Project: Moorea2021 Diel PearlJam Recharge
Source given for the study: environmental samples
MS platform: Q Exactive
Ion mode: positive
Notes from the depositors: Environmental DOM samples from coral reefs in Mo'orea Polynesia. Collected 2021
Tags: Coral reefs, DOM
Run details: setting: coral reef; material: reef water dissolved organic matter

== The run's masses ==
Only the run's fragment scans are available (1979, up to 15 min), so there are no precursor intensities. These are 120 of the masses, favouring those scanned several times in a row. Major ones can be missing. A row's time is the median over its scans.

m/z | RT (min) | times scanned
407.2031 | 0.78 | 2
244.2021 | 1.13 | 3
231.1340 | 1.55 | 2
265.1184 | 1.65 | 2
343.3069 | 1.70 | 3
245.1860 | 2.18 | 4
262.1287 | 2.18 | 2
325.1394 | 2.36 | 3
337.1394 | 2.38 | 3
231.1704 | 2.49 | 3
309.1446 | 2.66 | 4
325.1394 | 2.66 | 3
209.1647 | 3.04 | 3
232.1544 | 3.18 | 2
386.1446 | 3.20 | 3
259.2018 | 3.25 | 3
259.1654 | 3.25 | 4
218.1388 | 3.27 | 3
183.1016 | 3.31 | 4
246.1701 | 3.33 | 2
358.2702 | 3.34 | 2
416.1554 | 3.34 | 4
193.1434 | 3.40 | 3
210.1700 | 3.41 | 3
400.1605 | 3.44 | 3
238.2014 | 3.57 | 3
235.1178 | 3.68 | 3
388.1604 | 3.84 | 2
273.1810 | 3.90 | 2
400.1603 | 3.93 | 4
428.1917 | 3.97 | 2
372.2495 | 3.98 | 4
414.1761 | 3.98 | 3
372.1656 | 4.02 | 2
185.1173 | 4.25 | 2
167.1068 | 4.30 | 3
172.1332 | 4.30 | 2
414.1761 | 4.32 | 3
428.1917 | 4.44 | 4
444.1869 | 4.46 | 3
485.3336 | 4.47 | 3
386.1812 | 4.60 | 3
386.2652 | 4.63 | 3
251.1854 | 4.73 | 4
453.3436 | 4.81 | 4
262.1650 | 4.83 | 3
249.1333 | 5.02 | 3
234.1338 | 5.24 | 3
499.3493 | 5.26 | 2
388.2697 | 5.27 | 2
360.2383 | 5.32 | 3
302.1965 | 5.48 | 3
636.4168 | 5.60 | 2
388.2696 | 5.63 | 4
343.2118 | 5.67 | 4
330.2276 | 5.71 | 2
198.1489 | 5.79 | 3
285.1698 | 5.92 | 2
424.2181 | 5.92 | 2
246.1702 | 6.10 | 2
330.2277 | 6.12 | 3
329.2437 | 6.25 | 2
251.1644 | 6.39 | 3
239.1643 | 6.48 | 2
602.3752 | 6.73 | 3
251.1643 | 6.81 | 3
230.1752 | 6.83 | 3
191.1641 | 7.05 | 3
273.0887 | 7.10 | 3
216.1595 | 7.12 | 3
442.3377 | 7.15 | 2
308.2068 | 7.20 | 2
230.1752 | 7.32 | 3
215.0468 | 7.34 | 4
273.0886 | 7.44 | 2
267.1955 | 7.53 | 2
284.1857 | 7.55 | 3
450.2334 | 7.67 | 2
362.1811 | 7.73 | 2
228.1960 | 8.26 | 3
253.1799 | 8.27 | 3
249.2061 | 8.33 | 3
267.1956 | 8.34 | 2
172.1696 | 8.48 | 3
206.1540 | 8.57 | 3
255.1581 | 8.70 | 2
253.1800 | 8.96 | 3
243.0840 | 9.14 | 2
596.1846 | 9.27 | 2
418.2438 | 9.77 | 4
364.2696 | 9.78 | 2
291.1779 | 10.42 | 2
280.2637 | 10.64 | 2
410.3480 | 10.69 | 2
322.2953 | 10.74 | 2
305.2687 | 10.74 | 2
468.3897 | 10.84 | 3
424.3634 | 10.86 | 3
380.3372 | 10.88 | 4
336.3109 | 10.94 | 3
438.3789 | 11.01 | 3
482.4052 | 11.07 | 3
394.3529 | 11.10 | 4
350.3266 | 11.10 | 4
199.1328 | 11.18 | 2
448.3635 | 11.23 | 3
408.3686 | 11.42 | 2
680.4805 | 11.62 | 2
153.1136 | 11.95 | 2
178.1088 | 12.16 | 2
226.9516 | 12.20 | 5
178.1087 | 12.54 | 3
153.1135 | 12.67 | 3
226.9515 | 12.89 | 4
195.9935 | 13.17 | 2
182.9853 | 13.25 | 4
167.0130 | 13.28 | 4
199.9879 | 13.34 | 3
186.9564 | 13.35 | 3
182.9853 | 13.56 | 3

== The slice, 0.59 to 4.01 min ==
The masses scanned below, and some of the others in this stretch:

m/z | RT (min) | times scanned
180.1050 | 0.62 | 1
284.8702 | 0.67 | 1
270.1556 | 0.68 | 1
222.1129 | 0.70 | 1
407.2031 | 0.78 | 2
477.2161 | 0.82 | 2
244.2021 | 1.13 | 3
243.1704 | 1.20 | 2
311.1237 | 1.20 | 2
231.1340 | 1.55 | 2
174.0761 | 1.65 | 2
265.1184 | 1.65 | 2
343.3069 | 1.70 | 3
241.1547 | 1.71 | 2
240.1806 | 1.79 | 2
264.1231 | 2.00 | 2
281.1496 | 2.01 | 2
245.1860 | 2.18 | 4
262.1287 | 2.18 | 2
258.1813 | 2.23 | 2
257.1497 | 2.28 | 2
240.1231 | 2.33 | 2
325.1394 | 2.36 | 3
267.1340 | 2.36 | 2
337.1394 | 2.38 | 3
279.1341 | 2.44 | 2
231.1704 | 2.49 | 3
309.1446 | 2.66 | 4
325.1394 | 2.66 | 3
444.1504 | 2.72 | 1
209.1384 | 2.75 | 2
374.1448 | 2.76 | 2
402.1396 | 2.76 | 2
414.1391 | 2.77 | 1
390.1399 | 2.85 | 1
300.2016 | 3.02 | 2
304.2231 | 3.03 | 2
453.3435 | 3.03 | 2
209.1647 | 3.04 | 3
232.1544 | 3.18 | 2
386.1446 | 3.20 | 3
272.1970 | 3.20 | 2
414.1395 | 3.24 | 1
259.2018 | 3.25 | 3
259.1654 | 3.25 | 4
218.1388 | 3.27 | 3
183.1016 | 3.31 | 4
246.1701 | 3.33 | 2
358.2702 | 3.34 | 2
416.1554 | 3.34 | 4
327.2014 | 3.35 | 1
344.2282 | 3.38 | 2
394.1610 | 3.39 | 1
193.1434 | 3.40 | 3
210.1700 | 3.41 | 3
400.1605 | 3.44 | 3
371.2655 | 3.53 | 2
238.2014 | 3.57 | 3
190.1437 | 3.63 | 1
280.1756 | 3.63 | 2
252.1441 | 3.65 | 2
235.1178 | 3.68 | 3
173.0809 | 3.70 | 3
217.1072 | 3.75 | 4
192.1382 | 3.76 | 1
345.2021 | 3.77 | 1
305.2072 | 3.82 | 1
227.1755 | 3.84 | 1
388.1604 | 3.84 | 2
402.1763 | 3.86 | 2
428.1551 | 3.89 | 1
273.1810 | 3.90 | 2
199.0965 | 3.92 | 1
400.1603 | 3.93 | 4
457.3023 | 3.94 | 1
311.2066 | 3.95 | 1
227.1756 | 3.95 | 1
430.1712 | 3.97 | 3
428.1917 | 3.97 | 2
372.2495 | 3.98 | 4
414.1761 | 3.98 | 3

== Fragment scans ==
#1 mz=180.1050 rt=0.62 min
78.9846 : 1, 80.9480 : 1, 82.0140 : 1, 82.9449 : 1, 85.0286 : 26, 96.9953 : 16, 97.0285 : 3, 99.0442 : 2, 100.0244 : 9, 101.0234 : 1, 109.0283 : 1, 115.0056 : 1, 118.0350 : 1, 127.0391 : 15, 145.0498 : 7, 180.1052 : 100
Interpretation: Unassigned.

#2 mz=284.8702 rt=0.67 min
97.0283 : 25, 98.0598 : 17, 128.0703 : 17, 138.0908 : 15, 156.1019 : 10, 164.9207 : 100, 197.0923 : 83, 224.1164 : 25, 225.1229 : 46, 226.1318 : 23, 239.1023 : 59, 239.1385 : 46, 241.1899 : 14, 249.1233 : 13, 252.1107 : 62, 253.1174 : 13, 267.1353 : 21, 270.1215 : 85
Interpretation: Unassigned.

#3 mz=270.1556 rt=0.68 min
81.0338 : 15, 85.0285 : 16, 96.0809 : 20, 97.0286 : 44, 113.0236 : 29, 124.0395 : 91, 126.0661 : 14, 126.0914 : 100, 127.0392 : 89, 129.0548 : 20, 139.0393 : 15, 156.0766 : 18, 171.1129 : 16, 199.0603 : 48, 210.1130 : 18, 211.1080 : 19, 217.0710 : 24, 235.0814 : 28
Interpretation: Fragments with one fitting formula: 171.1129 C8H15N2O2+, 156.0766 C6H10N3O2+, 126.0661 C5H8N3O+.

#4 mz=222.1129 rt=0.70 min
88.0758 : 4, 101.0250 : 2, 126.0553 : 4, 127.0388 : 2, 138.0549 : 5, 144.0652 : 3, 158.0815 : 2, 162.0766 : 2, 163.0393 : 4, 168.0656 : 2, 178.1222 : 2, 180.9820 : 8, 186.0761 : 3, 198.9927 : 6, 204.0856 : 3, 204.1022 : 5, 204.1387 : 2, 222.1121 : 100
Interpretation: Composition C12H16NO3+; not identified further. A better scan would help confirm this.
Peak assignments:
- 88.0758 C4H10NO+
- 126.0553 C6H8NO2+
- 127.0388 C6H7O3+
- 138.0549 C7H8NO2+
- 144.0652 C6H10NO3+
- 158.0815 C7H12NO3+
- 163.0393 C9H7O3+
- 168.0656 C8H10NO3+
- 178.1222 C11H16NO+
- 204.1022 C12H14NO2+
- 222.1121 C12H16NO3+ precursor

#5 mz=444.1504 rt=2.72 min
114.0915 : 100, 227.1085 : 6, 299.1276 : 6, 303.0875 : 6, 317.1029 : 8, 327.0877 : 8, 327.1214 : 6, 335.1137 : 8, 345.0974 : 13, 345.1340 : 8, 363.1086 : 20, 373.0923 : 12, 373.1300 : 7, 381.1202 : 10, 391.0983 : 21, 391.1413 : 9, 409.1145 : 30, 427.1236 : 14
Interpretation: Composition C19H26NO11+; not identified further.
Peak assignments:
- 299.1276 C18H19O4+
- 303.0875 C16H15O6+
- 317.1029 C17H17O6+
- 327.0877 C18H15O6+
- 335.1137 C17H19O7+
- 345.0974 C18H17O7+
- 363.1086 C18H19O8+
- 373.0923 C19H17O8+
- 409.1145 C19H21O10+
- 427.1236 C19H23O11+

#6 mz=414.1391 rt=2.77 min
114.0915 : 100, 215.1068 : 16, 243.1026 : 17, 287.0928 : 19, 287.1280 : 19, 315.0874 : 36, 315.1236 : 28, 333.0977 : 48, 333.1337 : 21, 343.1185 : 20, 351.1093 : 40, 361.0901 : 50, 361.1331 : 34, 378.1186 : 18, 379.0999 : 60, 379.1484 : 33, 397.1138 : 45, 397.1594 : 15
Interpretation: Composition C18H24NO10+; not identified further.
Peak assignments:
- 215.1068 C14H15O2+
- 243.1026 C15H15O3+
- 287.1280 C17H19O4+
- 315.0874 C17H15O6+
- 333.0977 C17H17O7+
- 378.1186 C18H20NO8+
- 397.1138 C18H21O10+

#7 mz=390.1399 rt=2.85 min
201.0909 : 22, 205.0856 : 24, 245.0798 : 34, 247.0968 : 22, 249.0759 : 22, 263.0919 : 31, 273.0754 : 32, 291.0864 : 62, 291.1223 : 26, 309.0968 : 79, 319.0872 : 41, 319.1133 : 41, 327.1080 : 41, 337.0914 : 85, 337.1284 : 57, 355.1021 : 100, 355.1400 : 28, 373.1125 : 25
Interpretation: Composition C16H24NO10+; not identified further.
Peak assignments:
- 201.0909 C13H13O2+
- 205.0856 C12H13O3+
- 247.0968 C14H15O4+
- 249.0759 C13H13O5+
- 263.0919 C14H15O5+
- 273.0754 C15H13O5+
- 291.0864 C15H15O6+
- 309.0968 C15H17O7+
- 327.1080 C15H19O8+
- 337.0914 C16H17O8+
- 355.1021 C16H19O9+
- 373.1125 C16H21O10+

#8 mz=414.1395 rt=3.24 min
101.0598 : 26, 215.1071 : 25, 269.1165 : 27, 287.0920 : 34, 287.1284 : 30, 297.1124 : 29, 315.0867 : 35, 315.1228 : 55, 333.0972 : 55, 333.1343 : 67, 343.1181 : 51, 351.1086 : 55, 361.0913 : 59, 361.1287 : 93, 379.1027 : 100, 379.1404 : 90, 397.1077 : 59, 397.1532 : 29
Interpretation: Composition C18H24NO10+; not identified further.
Peak assignments:
- 101.0598 C5H9O2+
- 215.1071 C14H15O2+
- 269.1165 C17H17O3+
- 287.0920 C16H15O5+
- 287.1284 C17H19O4+
- 315.0867 C17H15O6+
- 333.0972 C17H17O7+
- 351.1086 C17H19O8+
- 361.0913 C18H17O8+
- 379.1027 C18H19O9+

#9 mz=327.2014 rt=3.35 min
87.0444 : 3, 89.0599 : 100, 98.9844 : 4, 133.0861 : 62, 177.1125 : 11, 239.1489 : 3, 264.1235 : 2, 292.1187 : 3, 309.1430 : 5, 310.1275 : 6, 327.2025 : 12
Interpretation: Likely heptaethylene glycol, OCCOCCOCCOCCOCCOCCOCCO or a close isomer (C14H30O8, [M+H]+).
Peak assignments:
- 89.0599 C4H9O2+
- 133.0861 C6H13O3+
- 177.1125 C8H17O4+
- 327.2025 C14H31O8+ precursor
Structure candidates for C14H30O8 [M+H]+, most likely first:
- heptaethylene glycol, OCCOCCOCCOCCOCCOCCOCCO 14%
- not listed 86%

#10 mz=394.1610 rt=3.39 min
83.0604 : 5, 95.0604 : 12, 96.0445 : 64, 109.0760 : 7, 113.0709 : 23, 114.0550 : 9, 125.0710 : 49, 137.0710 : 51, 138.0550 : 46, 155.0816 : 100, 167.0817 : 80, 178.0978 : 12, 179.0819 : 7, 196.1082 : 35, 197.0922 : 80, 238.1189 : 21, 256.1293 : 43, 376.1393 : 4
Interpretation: Best ion formula, uncertain: C18H24N3O7+.
Peak assignments:
- 83.0604 C4H7N2+
- 95.0604 C5H7N2+
- 96.0445 C5H6NO+
- 109.0760 C6H9N2+
- 113.0709 C5H9N2O+
- 114.0550 C5H8NO2+
- 125.0710 C6H9N2O+
- 137.0710 C7H9N2O+
- 138.0550 C7H8NO2+
- 155.0816 C7H11N2O2+
- 167.0817 C8H11N2O2+
- 178.0978 C9H12N3O+
- 179.0819 C9H11N2O2+
- 196.1082 C9H14N3O2+
- 197.0922 C9H13N2O3+
- 238.1189 C11H16N3O3+
- 256.1293 C11H18N3O4+

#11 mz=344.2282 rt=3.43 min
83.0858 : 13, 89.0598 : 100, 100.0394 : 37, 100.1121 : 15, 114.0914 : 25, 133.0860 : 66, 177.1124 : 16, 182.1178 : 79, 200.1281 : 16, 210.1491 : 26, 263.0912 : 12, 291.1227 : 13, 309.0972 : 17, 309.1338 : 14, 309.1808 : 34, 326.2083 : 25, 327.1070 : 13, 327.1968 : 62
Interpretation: Appears at about the same time as scan 9, and the two masses fit one molecule, C14H30O8, as [M+H]+ there and [M+NH4]+ here. That would make the ion C14H34NO8+.
Peak assignments:
- 83.0858 C6H11+
- 89.0598 C4H9O2+
- 133.0860 C6H13O3+
- 177.1124 C8H17O4+
- 182.1178 C10H16NO2+
- 210.1491 C12H20NO2+

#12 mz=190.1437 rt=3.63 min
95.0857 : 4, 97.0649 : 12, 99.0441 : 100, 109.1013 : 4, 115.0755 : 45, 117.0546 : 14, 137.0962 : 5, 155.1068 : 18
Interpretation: Composition C9H20NO3+; not identified further.
Peak assignments:
- 95.0857 C7H11+
- 97.0649 C6H9O+
- 99.0441 C5H7O2+
- 115.0755 C6H11O2+
- 117.0546 C5H9O3+
- 137.0962 C9H13O+
- 155.1068 C9H15O2+

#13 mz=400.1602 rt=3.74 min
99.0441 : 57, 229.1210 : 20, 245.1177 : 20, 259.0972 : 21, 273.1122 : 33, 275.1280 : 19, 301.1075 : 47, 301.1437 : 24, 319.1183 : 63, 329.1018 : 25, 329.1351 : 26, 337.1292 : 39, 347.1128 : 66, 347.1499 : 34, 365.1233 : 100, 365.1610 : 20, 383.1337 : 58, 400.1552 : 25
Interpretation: Ion C18H26NO9+, likely [M+NH4]+ of C18H22O9; structure open.
Peak assignments:
- 99.0441 C5H7O2+
- 245.1177 C15H17O3+
- 259.0972 C15H15O4+
- 273.1122 C16H17O4+
- 275.1280 C16H19O4+
- 301.1075 C17H17O5+
- 319.1183 C17H19O6+
- 329.1018 C18H17O6+
- 337.1292 C17H21O7+
- 347.1128 C18H19O7+
- 365.1233 C18H21O8+
- 383.1337 C18H23O9+

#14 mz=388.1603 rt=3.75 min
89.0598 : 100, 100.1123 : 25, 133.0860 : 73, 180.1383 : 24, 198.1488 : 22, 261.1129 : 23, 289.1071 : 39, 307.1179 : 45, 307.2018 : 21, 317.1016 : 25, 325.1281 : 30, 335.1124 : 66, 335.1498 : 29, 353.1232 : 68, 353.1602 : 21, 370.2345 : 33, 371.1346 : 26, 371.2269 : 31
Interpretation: Composition C17H26NO9+; not identified further.
Peak assignments:
- 89.0598 C4H9O2+
- 133.0860 C6H13O3+
- 180.1383 C11H18NO+
- 198.1488 C11H20NO2+
- 261.1129 C15H17O4+
- 289.1071 C16H17O5+
- 307.1179 C16H19O6+
- 317.1016 C17H17O6+
- 325.1281 C16H21O7+
- 335.1124 C17H19O7+
- 353.1232 C17H21O8+
- 371.1346 C17H23O9+

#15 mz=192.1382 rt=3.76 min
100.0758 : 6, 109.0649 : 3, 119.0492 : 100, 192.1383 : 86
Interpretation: Composition C12H18NO+; not identified further. Likely class: Benzene and substituted derivatives.
Peak assignments:
- 100.0758 C5H10NO+
- 119.0492 C8H7O+
- 192.1383 C12H18NO+ precursor

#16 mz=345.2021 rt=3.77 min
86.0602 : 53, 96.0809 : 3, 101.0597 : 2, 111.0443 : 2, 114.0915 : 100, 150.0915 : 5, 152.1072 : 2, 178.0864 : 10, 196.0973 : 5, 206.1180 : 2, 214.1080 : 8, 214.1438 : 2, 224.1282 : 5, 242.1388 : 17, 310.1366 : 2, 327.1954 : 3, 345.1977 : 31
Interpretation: Ion C16H29N2O6+, likely [M+H]+ of C16H28N2O6; structure open.
Peak assignments:
- 86.0602 C4H8NO+
- 114.0915 C6H12NO+
- 150.0915 C9H12NO+
- 178.0864 C10H12NO2+
- 196.0973 C10H14NO3+
- 214.1080 C10H16NO4+
- 224.1282 C12H18NO3+
- 242.1388 C12H20NO4+
Structure candidates for C16H28N2O6 [M+H]+, most likely first:
- O=C(O)CCCNC(=O)CCCCCCC(=O)NCCCC(=O)O 15%
- O=C(O)CCCCCNC(=O)CCCCC(=O)NCCCC(=O)O (in silico) 14%
- not listed 71%

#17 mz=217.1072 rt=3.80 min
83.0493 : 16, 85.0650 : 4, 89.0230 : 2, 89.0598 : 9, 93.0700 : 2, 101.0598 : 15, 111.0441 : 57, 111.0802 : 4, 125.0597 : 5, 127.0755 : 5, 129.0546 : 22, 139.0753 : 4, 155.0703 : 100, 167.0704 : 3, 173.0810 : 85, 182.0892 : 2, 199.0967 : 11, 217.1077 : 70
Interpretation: Composition C10H17O5+; not identified further.
Peak assignments:
- 83.0493 C5H7O+
- 89.0598 C4H9O2+
- 101.0598 C5H9O2+
- 111.0441 C6H7O2+
- 125.0597 C7H9O2+
- 127.0755 C7H11O2+
- 129.0546 C6H9O3+
- 155.0703 C8H11O3+
- 173.0810 C8H13O4+
- 199.0967 C10H15O4+
- 217.1077 C10H17O5+ precursor

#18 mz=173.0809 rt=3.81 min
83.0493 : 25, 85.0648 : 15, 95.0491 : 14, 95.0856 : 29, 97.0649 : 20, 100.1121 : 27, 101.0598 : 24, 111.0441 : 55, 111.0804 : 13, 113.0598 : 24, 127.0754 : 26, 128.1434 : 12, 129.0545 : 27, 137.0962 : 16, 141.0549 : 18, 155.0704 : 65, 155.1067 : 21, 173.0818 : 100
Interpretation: Composition C8H13O4+; not identified further. May be an in-source fragment.
Peak assignments:
- 83.0493 C5H7O+
- 85.0648 C5H9O+
- 95.0491 C6H7O+
- 95.0856 C7H11+
- 97.0649 C6H9O+
- 101.0598 C5H9O2+
- 111.0441 C6H7O2+
- 111.0804 C7H11O+
- 113.0598 C6H9O2+
- 127.0754 C7H11O2+
- 129.0545 C6H9O3+
- 141.0549 C7H9O3+
- 155.0704 C8H11O3+
- 173.0818 C8H13O4+ precursor

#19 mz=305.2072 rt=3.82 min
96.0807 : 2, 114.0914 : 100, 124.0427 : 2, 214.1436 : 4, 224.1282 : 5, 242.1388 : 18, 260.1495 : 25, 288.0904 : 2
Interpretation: Composition C14H29N2O5+; not identified further.
Peak assignments:
- 114.0914 C6H12NO+
- 224.1282 C12H18NO3+
- 242.1388 C12H20NO4+
- 260.1495 C12H22NO5+
Structure candidates for C14H25NO5 [M+NH4]+, most likely first:
- O=C(O)CCCCCCC(=O)NCCCCCC(=O)O (in silico) 12%
- not listed 88%

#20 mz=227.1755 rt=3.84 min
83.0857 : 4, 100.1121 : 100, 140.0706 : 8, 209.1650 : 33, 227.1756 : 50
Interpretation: Composition C12H23N2O2+; not identified further.
Peak assignments:
- 100.1121 C6H14N+
- 140.0706 C7H10NO2+
- 209.1650 C12H21N2O+
- 227.1756 C12H23N2O2+ precursor

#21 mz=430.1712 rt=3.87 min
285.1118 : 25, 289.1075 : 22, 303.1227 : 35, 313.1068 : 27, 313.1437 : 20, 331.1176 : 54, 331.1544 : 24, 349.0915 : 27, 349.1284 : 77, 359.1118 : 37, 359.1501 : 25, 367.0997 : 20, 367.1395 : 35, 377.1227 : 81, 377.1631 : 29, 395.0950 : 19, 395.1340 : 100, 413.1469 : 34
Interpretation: Ion C19H28NO10+, likely [M+NH4]+ of C19H24O10; structure open.
Peak assignments:
- 285.1118 C17H17O4+
- 289.1075 C16H17O5+
- 303.1227 C17H19O5+
- 313.1068 C18H17O5+
- 331.1176 C18H19O6+
- 349.0915 C17H17O8+
- 349.1284 C18H21O7+
- 359.1118 C19H19O7+
- 367.1395 C18H23O8+
- 377.1227 C19H21O8+
- 395.1340 C19H23O9+

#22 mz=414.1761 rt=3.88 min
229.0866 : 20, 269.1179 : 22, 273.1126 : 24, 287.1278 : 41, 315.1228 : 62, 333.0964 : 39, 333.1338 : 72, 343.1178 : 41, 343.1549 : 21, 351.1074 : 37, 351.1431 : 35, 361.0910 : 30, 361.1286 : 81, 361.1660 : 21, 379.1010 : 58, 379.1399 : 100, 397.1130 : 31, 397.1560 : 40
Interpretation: Ion C19H28NO9+, likely [M+NH4]+ of C19H24O9; structure open.
Peak assignments:
- 269.1179 C17H17O3+
- 273.1126 C16H17O4+
- 287.1278 C17H19O4+
- 315.1228 C18H19O5+
- 333.0964 C17H17O7+
- 333.1338 C18H21O6+
- 343.1178 C19H19O6+
- 351.1074 C17H19O8+
- 351.1431 C18H23O7+
- 361.1286 C19H21O7+
- 379.1399 C19H23O8+

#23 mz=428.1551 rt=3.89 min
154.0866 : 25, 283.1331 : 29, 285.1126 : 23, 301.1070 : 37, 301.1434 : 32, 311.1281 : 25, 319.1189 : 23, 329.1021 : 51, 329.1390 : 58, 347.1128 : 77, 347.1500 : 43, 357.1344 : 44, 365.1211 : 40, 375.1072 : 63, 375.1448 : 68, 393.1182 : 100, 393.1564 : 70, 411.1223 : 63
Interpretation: Composition C19H26NO10+; not identified further.
Peak assignments:
- 154.0866 C8H12NO2+
- 283.1331 C18H19O3+
- 285.1126 C17H17O4+
- 301.1070 C17H17O5+
- 301.1434 C18H21O4+
- 319.1189 C17H19O6+
- 329.1021 C18H17O6+
- 347.1128 C18H19O7+
- 375.1072 C19H19O8+
- 393.1182 C19H21O9+

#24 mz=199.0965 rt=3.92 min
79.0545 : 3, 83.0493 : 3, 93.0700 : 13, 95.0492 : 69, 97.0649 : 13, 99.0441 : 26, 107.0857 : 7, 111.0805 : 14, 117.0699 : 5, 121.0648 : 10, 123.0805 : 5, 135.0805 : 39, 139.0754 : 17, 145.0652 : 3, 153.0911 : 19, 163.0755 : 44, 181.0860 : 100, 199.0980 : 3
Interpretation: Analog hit: Quinic acid | O=C(O)C1(O)CC(O)C(O)C(O)C1 | [M+H-2H2O]+ | delta +42.0470 | +C3H6. (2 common, 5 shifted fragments) Ion formula C10H15O4+. The link is tentative.
Peak assignments:
- 83.0493 C5H7O+
- 95.0492 C6H7O+
- 135.0805 C9H11O+
- 139.0754 C8H11O2+
- 153.0911 C9H13O2+
- 163.0755 C10H11O2+
- 181.0860 C10H13O3+
- 199.0980 C10H15O4+ precursor

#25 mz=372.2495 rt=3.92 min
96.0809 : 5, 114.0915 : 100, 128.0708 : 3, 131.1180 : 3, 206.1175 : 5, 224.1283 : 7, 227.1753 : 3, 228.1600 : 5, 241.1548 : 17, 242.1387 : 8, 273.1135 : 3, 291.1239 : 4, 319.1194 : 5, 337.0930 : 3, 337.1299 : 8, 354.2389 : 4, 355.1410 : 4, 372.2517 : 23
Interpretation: Ion C18H34N3O5+, likely [M+H]+ of C18H33N3O5; structure open.
Peak assignments:
- 96.0809 C6H10N+
- 114.0915 C6H12NO+
- 224.1283 C12H18NO3+
- 228.1600 C12H22NO3+
- 241.1548 C12H21N2O3+
- 242.1387 C12H20NO4+
- 372.2517 C18H34N3O5+ precursor

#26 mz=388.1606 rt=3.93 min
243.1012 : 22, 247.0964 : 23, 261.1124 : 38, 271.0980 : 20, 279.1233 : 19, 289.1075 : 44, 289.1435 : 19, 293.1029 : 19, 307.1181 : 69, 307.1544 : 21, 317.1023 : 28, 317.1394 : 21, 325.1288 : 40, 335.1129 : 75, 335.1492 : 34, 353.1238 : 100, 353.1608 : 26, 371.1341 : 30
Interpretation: Ion C17H26NO9+, likely [M+NH4]+ of C17H22O9; structure open.
Peak assignments:
- 243.1012 C15H15O3+
- 247.0964 C14H15O4+
- 261.1124 C15H17O4+
- 279.1233 C15H19O5+
- 289.1075 C16H17O5+
- 293.1029 C15H17O6+
- 307.1181 C16H19O6+
- 317.1023 C17H17O6+
- 325.1288 C16H21O7+
- 335.1129 C17H19O7+
- 353.1238 C17H21O8+
- 371.1341 C17H23O9+

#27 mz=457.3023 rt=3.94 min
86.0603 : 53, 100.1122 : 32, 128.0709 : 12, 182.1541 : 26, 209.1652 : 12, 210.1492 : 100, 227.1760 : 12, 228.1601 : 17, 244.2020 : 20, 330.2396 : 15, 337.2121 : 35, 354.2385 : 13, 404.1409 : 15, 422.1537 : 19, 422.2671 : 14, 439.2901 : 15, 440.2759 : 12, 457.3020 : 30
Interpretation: Ion C22H41N4O6+, likely [M+H]+ of C22H40N4O6; structure open.
Peak assignments:
- 86.0603 C4H8NO+
- 100.1122 C6H14N+
- 128.0709 C6H10NO2+
- 182.1541 C11H20NO+
- 209.1652 C12H21N2O+
- 210.1492 C12H20NO2+
- 227.1760 C12H23N2O2+
- 228.1601 C12H22NO3+
- 244.2020 C12H26N3O2+
- 330.2396 C16H32N3O4+
- 337.2121 C18H29N2O4+
- 354.2385 C18H32N3O4+
- 440.2759 C22H38N3O6+
- 457.3020 C22H41N4O6+ precursor
Structure candidates for C22H40N4O6 [M+H]+, most likely first:
- NC(=O)CCCCC(=O)NCCCCCCNC(=O)CCCCC(=O)NCCCC(=O)O (in silico) 16%
- not listed 84%

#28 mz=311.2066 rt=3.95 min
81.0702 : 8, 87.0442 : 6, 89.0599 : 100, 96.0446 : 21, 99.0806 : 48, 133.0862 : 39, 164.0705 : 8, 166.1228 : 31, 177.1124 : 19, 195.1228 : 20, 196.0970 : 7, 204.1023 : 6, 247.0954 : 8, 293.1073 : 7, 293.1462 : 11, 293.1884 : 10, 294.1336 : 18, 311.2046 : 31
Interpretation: Ion C14H31O7+, likely [M+H]+ of C14H30O7; structure open.
Peak assignments:
- 81.0702 C6H9+
- 87.0442 C4H7O2+
- 89.0599 C4H9O2+
- 99.0806 C6H11O+
- 133.0862 C6H13O3+
- 177.1124 C8H17O4+
- 195.1228 C8H19O5+
- 311.2046 C14H31O7+ precursor
Structure candidates for C14H30O7 [M+H]+, most likely first:
- CCC(CO)(CO)COCCOCCOCCOCCO 22%
- not listed 78%

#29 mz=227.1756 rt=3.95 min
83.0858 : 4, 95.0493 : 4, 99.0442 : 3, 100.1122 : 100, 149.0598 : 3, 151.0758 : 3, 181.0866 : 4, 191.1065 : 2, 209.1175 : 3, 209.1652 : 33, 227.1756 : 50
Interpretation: Composition C12H23N2O2+; not identified further.
Peak assignments:
- 95.0493 C6H7O+
- 100.1122 C6H14N+
- 209.1652 C12H21N2O+
- 227.1756 C12H23N2O2+ precursor

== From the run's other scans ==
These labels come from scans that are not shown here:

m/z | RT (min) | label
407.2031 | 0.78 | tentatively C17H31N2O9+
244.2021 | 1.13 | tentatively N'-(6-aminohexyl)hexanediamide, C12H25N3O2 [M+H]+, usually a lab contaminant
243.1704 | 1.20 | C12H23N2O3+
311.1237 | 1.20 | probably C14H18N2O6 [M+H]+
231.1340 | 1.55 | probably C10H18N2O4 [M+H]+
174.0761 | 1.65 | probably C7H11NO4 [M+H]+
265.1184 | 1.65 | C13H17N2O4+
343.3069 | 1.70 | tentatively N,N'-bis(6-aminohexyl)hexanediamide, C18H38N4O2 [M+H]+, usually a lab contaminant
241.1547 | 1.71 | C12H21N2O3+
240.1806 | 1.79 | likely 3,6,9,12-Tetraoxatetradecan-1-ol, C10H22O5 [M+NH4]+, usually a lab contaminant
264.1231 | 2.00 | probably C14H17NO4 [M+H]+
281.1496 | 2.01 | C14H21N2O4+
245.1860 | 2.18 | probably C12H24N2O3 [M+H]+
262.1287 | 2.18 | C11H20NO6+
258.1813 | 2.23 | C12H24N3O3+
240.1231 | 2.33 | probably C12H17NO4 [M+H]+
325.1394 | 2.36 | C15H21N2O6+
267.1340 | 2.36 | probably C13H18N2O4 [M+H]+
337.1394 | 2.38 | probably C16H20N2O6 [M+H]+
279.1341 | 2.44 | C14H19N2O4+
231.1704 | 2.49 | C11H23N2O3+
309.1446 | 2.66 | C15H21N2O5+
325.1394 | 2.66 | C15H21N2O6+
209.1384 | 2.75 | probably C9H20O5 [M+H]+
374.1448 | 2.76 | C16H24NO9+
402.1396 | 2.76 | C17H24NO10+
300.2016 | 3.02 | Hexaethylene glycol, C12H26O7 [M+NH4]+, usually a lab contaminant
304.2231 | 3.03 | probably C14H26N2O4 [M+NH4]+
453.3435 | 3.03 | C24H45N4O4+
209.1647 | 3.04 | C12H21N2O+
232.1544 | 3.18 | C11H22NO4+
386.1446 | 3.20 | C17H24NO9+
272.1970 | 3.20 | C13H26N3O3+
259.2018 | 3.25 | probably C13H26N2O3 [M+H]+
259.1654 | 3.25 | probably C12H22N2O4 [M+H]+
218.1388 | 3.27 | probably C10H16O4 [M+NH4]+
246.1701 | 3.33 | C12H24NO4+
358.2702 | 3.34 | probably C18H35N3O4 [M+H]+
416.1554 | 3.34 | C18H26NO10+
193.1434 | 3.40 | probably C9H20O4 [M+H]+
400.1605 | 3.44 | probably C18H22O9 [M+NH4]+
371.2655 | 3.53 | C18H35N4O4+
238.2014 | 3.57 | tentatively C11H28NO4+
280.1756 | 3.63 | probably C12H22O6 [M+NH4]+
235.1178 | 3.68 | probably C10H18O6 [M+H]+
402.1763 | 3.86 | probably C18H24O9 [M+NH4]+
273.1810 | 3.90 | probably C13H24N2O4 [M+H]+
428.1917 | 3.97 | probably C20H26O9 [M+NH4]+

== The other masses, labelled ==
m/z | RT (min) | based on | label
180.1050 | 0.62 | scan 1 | unlabelled
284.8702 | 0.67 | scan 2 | unlabelled
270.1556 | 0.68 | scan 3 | unlabelled
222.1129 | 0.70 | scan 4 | probably C12H16NO3+
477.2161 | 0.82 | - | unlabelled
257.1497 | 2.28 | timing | probably [M+NH4]+ of the molecule that gives 240.1231 (C12H17NO4)
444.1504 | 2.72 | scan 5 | C19H26NO11+
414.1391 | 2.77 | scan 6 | C18H24NO10+
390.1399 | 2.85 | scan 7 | C16H24NO10+
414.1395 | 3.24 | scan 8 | C18H24NO10+
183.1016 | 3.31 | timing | probably [M+H-H2O]+ of the molecule that gives 218.1388 (C10H16O4)
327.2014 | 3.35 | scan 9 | likely heptaethylene glycol or an isomer, C14H30O8 [M+H]+, usually a lab contaminant
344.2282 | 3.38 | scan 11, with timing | probably [M+NH4]+ of the molecule that gives 327.2014 (likely heptaethylene glycol or an isomer), usually a lab contaminant
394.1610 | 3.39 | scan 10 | tentatively C18H24N3O7+
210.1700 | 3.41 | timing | probably [M+NH4]+ of the molecule that gives 193.1434 (C9H20O4)
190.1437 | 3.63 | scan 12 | C9H20NO3+
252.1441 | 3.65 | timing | probably [M+NH4]+ of the molecule that gives 235.1178 (C10H18O6)
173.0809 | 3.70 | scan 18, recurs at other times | C8H13O4+ (perhaps background, or a peak's tail)
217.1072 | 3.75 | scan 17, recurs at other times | C10H17O5+ (perhaps background, or a peak's tail)
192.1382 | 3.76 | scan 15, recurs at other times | C12H18NO+ (perhaps background, or a peak's tail)
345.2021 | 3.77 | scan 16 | probably C16H28N2O6 [M+H]+
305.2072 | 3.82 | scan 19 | C14H29N2O5+
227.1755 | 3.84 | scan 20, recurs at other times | C12H23N2O2+ (perhaps background, or a peak's tail)
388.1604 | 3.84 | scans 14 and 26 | probably C17H22O9 [M+NH4]+
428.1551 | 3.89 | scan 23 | C19H26NO10+
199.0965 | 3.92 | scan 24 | C10H15O4+
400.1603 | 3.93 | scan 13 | probably C18H22O9 [M+NH4]+
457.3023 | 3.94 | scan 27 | probably C22H40N4O6 [M+H]+
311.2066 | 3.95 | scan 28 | probably C14H30O7 [M+H]+, in a PEG-type series, so probably a contaminant
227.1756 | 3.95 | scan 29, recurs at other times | C12H23N2O2+ (perhaps background, or a peak's tail)
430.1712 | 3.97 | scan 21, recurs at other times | probably C19H24O10 [M+NH4]+ (perhaps background, or a peak's tail)
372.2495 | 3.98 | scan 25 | probably C18H33N3O5 [M+H]+
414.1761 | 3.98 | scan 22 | probably C19H24O9 [M+NH4]+

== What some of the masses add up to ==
- At 2.33 min, 2 masses probably come from one molecule, C12H17NO4: 240.1231 [M+H]+ and 257.1497 [M+NH4]+.
- At 3.27 min, 2 masses probably come from one molecule, C10H16O4: 218.1388 [M+NH4]+ and 183.1016 [M+H-H2O]+.
- At 3.35 min, 2 masses probably come from one molecule, likely heptaethylene glycol or an isomer (C14H30O8), usually a lab contaminant: 327.2014 [M+H]+ and 344.2282 [M+NH4]+.
- At 3.40 min, 2 masses probably come from one molecule, C9H20O4: 193.1434 [M+H]+ and 210.1700 [M+NH4]+.
- At 3.68 min, 2 masses probably come from one molecule, C10H18O6: 235.1178 [M+H]+ and 252.1441 [M+NH4]+.